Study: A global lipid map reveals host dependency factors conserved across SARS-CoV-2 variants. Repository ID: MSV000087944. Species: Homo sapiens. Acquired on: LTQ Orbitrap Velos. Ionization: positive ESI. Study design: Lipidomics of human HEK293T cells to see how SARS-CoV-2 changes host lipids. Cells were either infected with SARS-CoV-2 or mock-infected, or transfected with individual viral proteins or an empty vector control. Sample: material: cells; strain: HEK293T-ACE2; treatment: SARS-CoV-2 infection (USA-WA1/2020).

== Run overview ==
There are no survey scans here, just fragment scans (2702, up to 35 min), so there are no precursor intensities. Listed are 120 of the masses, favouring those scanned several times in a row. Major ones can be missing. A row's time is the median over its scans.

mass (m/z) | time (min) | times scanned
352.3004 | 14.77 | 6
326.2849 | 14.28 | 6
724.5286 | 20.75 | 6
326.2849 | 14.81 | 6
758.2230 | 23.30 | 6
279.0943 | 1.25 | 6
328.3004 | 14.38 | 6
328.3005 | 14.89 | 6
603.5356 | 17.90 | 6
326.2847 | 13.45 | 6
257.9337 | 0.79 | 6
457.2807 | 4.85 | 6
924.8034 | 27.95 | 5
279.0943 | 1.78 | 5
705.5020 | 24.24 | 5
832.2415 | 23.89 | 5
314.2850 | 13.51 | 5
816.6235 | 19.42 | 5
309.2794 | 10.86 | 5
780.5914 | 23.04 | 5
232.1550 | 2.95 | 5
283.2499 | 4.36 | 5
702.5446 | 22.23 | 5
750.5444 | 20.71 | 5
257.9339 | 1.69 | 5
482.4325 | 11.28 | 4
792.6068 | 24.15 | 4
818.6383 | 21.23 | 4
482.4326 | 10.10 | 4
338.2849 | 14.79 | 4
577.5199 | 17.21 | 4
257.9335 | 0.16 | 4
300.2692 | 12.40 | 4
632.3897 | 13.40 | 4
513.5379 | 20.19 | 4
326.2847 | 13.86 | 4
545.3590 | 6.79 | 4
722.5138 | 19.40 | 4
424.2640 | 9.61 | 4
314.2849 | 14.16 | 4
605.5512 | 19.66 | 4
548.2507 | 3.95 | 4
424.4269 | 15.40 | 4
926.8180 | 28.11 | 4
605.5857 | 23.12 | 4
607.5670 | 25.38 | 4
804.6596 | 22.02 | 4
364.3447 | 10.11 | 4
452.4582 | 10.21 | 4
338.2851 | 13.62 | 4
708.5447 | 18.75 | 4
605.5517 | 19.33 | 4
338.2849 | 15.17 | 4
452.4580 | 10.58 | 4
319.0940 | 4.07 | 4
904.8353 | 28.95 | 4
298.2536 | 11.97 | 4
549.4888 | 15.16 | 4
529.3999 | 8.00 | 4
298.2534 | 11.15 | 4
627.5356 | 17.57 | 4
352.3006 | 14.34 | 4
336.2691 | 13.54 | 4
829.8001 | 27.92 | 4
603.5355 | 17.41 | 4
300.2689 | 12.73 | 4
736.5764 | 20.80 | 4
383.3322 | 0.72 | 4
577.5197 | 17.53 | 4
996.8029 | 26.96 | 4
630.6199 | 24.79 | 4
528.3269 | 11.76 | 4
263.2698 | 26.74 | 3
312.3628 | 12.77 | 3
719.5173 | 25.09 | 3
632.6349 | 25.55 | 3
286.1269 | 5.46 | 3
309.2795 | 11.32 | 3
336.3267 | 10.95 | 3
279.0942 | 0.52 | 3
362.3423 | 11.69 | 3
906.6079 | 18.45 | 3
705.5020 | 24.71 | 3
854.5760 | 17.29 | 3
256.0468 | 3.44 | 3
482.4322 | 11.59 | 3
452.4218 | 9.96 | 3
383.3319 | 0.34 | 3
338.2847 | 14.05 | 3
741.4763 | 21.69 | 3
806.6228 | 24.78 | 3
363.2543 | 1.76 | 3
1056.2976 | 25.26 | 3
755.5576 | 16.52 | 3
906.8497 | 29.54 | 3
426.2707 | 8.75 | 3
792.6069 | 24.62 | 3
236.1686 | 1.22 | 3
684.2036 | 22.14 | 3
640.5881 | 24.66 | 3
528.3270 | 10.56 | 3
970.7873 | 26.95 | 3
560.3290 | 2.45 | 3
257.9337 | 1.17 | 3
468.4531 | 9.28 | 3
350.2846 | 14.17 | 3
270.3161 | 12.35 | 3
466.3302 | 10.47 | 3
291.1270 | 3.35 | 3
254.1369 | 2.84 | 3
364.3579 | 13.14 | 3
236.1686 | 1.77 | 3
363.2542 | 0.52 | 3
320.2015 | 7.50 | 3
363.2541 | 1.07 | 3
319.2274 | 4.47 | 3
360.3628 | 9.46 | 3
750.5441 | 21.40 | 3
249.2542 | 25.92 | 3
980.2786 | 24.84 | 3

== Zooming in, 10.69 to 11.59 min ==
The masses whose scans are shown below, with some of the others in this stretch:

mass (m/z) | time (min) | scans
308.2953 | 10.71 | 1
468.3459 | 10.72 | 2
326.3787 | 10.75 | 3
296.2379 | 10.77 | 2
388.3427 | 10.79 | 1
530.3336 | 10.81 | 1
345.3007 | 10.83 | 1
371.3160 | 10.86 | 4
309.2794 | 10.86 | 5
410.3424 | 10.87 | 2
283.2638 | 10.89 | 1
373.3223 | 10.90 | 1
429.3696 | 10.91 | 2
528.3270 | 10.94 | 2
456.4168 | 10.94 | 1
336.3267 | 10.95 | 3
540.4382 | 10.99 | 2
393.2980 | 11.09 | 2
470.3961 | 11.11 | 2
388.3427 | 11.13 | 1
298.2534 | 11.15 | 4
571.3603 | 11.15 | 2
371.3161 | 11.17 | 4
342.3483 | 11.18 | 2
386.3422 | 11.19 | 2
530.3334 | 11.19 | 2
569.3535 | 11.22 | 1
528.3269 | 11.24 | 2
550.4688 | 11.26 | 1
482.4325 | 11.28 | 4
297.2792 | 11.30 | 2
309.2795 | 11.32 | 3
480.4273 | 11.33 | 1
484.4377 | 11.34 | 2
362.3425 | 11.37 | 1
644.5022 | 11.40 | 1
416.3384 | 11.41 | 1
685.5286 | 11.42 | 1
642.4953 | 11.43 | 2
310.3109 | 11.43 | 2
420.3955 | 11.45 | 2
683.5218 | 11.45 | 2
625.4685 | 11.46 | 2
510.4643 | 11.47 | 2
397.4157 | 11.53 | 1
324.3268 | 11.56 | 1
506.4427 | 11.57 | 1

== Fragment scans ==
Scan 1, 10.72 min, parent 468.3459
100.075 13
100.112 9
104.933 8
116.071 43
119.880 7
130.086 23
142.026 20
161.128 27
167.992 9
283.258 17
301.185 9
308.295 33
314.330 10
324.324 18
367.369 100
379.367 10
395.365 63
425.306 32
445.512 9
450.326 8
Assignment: Best ion formula, uncertain: C23H51NO6P+. This scan alone may not settle the call.

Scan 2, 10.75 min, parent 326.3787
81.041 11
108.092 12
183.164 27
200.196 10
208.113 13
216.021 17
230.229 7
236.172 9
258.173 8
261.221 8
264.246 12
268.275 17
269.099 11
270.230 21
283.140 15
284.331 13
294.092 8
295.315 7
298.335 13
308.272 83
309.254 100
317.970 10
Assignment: Best ion formula, uncertain: C22H48N+. Some main peaks are unassigned, so the spectrum may be mixed.

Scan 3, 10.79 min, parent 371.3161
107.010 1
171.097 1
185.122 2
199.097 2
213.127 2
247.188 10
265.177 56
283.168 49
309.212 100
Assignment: Composition C22H43O4+; not identified further. This scan alone may not settle the call. Some main peaks are unassigned, so the spectrum may be mixed.

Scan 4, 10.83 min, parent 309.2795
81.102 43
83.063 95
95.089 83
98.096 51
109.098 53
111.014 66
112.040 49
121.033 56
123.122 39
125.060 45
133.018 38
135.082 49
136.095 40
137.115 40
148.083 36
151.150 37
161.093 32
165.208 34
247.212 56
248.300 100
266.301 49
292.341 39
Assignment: Best ion formula, uncertain: C20H37O2+. Some main peaks are unassigned, so the spectrum may be mixed.

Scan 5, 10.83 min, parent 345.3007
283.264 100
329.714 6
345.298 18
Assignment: [M+H]+ of C20H40O4; a weak lead is 2-(2-hydroxyethoxy)ethyl hexadecanoate, CCCCCCCCCCCCCCCC(=O)OCCOCCO or something close to it. This scan alone may not settle the call.
Assigned peaks:
  283.264 C18H35O2+ loss of C2H6O2
  345.298 C20H41O4+ precursor

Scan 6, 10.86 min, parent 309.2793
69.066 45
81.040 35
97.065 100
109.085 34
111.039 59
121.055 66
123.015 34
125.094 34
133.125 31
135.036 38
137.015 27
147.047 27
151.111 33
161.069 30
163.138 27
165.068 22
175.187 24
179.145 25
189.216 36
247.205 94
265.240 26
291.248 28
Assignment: Best ion formula, uncertain: C20H37O2+. Some main peaks are unassigned, so the spectrum may be mixed.

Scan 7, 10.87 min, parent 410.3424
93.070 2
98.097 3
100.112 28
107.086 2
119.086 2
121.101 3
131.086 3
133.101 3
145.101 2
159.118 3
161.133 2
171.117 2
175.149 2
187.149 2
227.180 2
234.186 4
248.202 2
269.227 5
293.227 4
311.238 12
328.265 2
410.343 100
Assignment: Ion C28H44NO+, likely [M+H]+ of C28H43NO; structure open.
Assigned peaks:
  93.070 C7H9+
  98.097 C6H12N+
  100.112 C6H14N+
  107.086 C8H11+
  119.086 C9H11+
  121.101 C9H13+
  131.086 C10H11+
  133.101 C10H13+
  145.101 C11H13+
  159.118 C12H15+
  161.133 C12H17+
  171.117 C13H15+
  175.149 C13H19+
  187.149 C14H19+
  227.180 C17H23+
  234.186 C15H24NO+
  248.202 C16H26NO+
  269.227 C20H29+
  293.227 C22H29+
  311.238 C22H31O+ loss of C6H13N
  328.265 C22H34NO+ loss of C6H10
  410.343 C28H44NO+ precursor

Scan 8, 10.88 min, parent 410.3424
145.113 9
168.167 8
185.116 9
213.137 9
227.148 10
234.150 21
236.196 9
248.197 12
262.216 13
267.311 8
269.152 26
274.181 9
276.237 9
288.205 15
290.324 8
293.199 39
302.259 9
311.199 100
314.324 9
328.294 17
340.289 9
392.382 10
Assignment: Composition C28H44NO+; not identified further. This scan alone may not settle the call. Some main peaks are unassigned, so the spectrum may be mixed.

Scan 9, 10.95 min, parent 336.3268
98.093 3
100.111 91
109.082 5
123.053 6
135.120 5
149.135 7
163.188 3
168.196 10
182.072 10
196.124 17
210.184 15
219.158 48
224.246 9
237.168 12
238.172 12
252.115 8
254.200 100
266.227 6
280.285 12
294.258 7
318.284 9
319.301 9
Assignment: Best ion formula, uncertain: C22H42NO+. This scan alone may not settle the call. Some main peaks are unassigned, so the spectrum may be mixed.

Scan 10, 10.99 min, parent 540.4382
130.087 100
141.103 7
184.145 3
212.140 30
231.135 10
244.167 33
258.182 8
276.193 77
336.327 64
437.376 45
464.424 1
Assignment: Tentative formulas, best first: C30H58N3O5+ 0.56. Top candidate: [M+H]+ of C30H57N3O5. Assuming C30H58N3O5+: fragment formulas: 437.376 C26H49N2O3+, 336.327 C22H42NO+, 276.193 C12H26N3O4+, 258.182 C12H24N3O3+, 244.167 C11H22N3O3+, 231.135 C10H19N2O4+, 212.140 C10H18N3O2+, 141.103 C7H13N2O+, 130.087 C6H12NO2+. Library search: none.

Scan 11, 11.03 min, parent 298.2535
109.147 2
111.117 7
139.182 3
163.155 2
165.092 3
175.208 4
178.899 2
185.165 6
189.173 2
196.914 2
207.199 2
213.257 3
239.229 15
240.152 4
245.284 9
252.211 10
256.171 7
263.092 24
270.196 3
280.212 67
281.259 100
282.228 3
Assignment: Best ion formula, uncertain: C21H32N+. This scan alone may not settle the call. Some main peaks are unassigned, so the spectrum may be mixed.

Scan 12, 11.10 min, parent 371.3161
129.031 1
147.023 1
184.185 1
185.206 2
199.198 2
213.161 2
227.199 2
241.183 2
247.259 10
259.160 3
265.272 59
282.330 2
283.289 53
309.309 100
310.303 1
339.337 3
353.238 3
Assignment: Best ion formula, uncertain: C22H43O4+. This scan alone may not settle the call. Some main peaks are unassigned, so the spectrum may be mixed.

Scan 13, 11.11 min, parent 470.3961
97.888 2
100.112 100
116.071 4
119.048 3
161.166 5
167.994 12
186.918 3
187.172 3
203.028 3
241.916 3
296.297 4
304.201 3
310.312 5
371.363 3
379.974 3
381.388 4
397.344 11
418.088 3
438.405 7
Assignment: Small ions: 100.112 C6H14N+. Tentative formulas, best first: C26H52N3O4+ 0.21. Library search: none.

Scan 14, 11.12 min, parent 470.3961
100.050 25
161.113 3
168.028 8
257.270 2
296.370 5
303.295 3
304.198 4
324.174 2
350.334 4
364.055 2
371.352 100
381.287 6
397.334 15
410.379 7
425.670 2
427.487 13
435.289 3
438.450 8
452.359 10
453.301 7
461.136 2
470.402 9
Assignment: Tentative formulas, best first: C26H52N3O4+ 0.09. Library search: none.

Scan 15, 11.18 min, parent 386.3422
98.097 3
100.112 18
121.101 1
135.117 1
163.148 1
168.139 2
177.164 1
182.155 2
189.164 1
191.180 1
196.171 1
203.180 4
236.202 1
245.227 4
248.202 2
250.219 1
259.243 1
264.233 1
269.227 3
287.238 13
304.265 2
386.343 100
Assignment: Ion C26H44NO+, likely [M+H]+ of C26H43NO; structure open.
Assigned peaks:
  98.097 C6H12N+
  100.112 C6H14N+
  121.101 C9H13+
  135.117 C10H15+
  163.148 C12H19+
  168.139 C10H18NO+
  177.164 C13H21+
  182.155 C11H20NO+
  189.164 C14H21+
  191.180 C14H23+
  196.171 C12H22NO+
  203.180 C15H23+
  236.202 C15H26NO+
  245.227 C18H29+
  248.202 C16H26NO+
  259.243 C19H31+
  264.233 C17H30NO+
  269.227 C20H29+
  287.238 C20H31O+ loss of C6H13N
  304.265 C20H34NO+ loss of C6H10
  386.343 C26H44NO+ precursor

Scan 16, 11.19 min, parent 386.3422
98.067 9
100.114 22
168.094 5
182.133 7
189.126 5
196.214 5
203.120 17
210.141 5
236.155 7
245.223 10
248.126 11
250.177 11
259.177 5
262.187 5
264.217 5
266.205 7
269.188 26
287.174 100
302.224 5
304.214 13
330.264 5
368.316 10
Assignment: Composition C26H44NO+; not identified further. This scan alone may not settle the call. Some main peaks are unassigned, so the spectrum may be mixed.

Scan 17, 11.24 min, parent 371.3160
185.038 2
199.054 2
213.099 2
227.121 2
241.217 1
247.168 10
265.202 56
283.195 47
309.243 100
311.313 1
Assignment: Composition C22H43O4+; not identified further. This scan alone may not settle the call. Some main peaks are unassigned, so the spectrum may be mixed.

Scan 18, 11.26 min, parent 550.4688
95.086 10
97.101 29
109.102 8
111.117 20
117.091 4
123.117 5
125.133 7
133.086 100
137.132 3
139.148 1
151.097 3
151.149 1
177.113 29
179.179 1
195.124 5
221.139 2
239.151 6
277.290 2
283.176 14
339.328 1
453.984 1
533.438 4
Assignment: Ion C30H64NO7+, likely [M+NH4]+ of C30H60O7; structure open. Class: Organooxygen compounds.
Assigned peaks:
  95.086 C7H11+
  97.101 C7H13+
  109.102 C8H13+
  111.117 C8H15+
  117.091 C6H13O2+
  123.117 C9H15+
  125.133 C9H17+
  195.124 C8H19O5+
  283.176 C12H27O7+
Candidates for C30H60O7 [M+NH4]+, with the chance of each:
  CCCCCCCCC=CCCCCCCCCOCCOCCOCCOCCOCCOCCO: 0.48
  something else: 0.52

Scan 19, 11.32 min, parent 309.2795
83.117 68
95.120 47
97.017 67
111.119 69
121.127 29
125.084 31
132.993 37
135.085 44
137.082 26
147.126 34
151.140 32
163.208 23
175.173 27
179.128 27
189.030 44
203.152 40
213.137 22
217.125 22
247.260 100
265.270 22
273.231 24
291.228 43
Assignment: Composition C20H37O2+; not identified further. This scan alone may not settle the call. Some main peaks are unassigned, so the spectrum may be mixed.

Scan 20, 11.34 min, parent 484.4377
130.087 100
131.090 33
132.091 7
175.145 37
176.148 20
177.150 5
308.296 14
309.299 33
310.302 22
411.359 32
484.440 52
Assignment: Best ion formula, uncertain: C29H58NO4+.

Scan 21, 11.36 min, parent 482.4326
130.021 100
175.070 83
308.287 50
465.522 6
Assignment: Best ion formula, uncertain: C26H58NO6+. The selected precursor is its M+2 isotope peak.

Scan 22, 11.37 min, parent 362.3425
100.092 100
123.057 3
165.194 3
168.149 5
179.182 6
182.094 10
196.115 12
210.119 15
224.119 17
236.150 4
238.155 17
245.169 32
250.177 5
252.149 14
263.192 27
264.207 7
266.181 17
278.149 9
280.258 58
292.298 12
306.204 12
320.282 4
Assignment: Best ion formula, uncertain: C24H44NO+. This scan alone may not settle the call. Some main peaks are unassigned, so the spectrum may be mixed.

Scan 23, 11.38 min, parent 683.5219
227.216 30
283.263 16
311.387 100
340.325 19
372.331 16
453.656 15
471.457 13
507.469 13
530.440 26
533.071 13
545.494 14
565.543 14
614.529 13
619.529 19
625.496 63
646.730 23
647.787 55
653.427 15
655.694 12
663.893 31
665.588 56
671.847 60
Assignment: Composition C38H71N2O8+; not identified further. This ion alone may not settle the call. Some main peaks are unassigned, so the spectrum may be mixed.

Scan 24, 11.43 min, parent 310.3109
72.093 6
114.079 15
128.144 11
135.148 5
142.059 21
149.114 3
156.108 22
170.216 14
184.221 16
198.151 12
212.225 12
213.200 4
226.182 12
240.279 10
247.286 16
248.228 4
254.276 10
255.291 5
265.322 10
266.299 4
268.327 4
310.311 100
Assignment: Best ion formula, uncertain: C20H40NO+. Some main peaks are unassigned, so the spectrum may be mixed.

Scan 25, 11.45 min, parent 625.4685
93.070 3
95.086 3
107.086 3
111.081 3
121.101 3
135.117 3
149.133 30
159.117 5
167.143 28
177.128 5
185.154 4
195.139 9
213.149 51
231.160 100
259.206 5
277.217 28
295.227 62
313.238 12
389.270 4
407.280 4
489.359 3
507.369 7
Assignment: Best ion formula, uncertain: C36H65O8+.
Assigned peaks:
  149.133 C11H17+
  159.117 C12H15+
  167.143 C11H19O+
  177.128 C12H17O+
  195.139 C12H19O2+
  213.149 C12H21O3+
  231.160 C12H23O4+
  259.206 C18H27O+
  277.217 C18H29O2+
  295.227 C18H31O3+
  313.238 C18H33O4+
  507.369 C30H51O6+

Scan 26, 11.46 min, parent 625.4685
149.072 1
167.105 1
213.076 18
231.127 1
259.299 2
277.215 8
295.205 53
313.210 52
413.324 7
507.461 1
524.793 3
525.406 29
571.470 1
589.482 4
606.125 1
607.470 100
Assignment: Composition C36H65O8+; not identified further. This ion alone may not settle the call. Some main peaks are unassigned, so the spectrum may be mixed.

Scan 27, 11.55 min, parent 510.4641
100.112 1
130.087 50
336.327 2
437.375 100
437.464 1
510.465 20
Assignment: Tentative formulas, best first: C30H60N3O3+ 0.69. Top candidate: [M+H]+ of C30H59N3O3. Assuming C30H60N3O3+: assigned ions: 437.375 C26H49N2O3+, 130.087 C6H12NO2+. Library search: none.

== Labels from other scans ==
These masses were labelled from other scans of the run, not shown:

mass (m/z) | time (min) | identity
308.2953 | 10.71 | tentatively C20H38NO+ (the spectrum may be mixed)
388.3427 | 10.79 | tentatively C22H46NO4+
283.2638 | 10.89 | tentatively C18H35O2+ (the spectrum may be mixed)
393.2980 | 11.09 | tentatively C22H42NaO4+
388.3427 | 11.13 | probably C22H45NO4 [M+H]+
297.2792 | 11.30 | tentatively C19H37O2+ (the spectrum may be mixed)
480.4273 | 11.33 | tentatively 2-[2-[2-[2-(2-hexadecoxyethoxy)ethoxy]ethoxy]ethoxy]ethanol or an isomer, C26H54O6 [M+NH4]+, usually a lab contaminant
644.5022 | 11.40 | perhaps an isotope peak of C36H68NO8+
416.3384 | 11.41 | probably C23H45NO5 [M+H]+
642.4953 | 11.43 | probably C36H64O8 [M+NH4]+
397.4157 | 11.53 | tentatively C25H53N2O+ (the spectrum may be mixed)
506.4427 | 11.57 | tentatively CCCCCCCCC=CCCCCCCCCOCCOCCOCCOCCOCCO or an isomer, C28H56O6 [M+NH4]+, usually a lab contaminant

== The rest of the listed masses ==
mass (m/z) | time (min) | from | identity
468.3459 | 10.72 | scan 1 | tentatively C23H51NO6P+
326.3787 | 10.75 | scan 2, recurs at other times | tentatively C22H48N+ (the spectrum may be mixed) (perhaps background, or a peak's tail)
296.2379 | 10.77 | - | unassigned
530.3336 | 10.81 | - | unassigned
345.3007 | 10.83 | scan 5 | tentatively 2-(2-hydroxyethoxy)ethyl hexadecanoate or an isomer, C20H40O4 [M+H]+, usually a lab contaminant
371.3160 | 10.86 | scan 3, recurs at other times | probably C22H43O4+ (the spectrum may be mixed) (perhaps background, or a peak's tail)
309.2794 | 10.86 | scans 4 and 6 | tentatively C20H37O2+ (the spectrum may be mixed)
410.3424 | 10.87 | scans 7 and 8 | probably C28H43NO [M+H]+
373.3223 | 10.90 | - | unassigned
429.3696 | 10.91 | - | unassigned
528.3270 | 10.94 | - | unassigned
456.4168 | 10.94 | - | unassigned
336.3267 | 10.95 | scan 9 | tentatively C22H42NO+ (the spectrum may be mixed)
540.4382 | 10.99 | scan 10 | unassigned
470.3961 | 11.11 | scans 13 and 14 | unassigned
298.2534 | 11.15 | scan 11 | tentatively C21H32N+ (the spectrum may be mixed)
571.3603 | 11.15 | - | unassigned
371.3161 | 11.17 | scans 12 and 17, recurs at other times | tentatively C22H43O4+ (the spectrum may be mixed) (perhaps background, or a peak's tail)
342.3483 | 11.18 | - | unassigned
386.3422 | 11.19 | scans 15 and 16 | probably C26H43NO [M+H]+
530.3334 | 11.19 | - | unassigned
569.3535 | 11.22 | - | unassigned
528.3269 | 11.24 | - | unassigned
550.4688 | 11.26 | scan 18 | probably C30H60O7 [M+NH4]+
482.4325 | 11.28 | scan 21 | perhaps an isotope peak of C26H58NO6+
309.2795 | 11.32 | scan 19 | probably C20H37O2+ (the spectrum may be mixed)
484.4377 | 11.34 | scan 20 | tentatively C29H58NO4+
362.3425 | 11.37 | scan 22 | tentatively C24H44NO+ (the spectrum may be mixed)
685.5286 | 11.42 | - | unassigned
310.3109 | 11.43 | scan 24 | tentatively C20H40NO+ (the spectrum may be mixed)
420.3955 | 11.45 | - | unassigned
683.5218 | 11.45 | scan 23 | probably C38H71N2O8+ (the spectrum may be mixed)
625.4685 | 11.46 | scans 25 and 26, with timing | probably [M+H]+ of the molecule that gives 642.4953 (C36H64O8)
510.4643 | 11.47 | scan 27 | unassigned
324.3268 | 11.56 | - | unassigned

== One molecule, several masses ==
- At 11.43 min, 2 masses probably come from one molecule, C36H64O8: 642.4953 [M+NH4]+ and 625.4685 [M+H]+.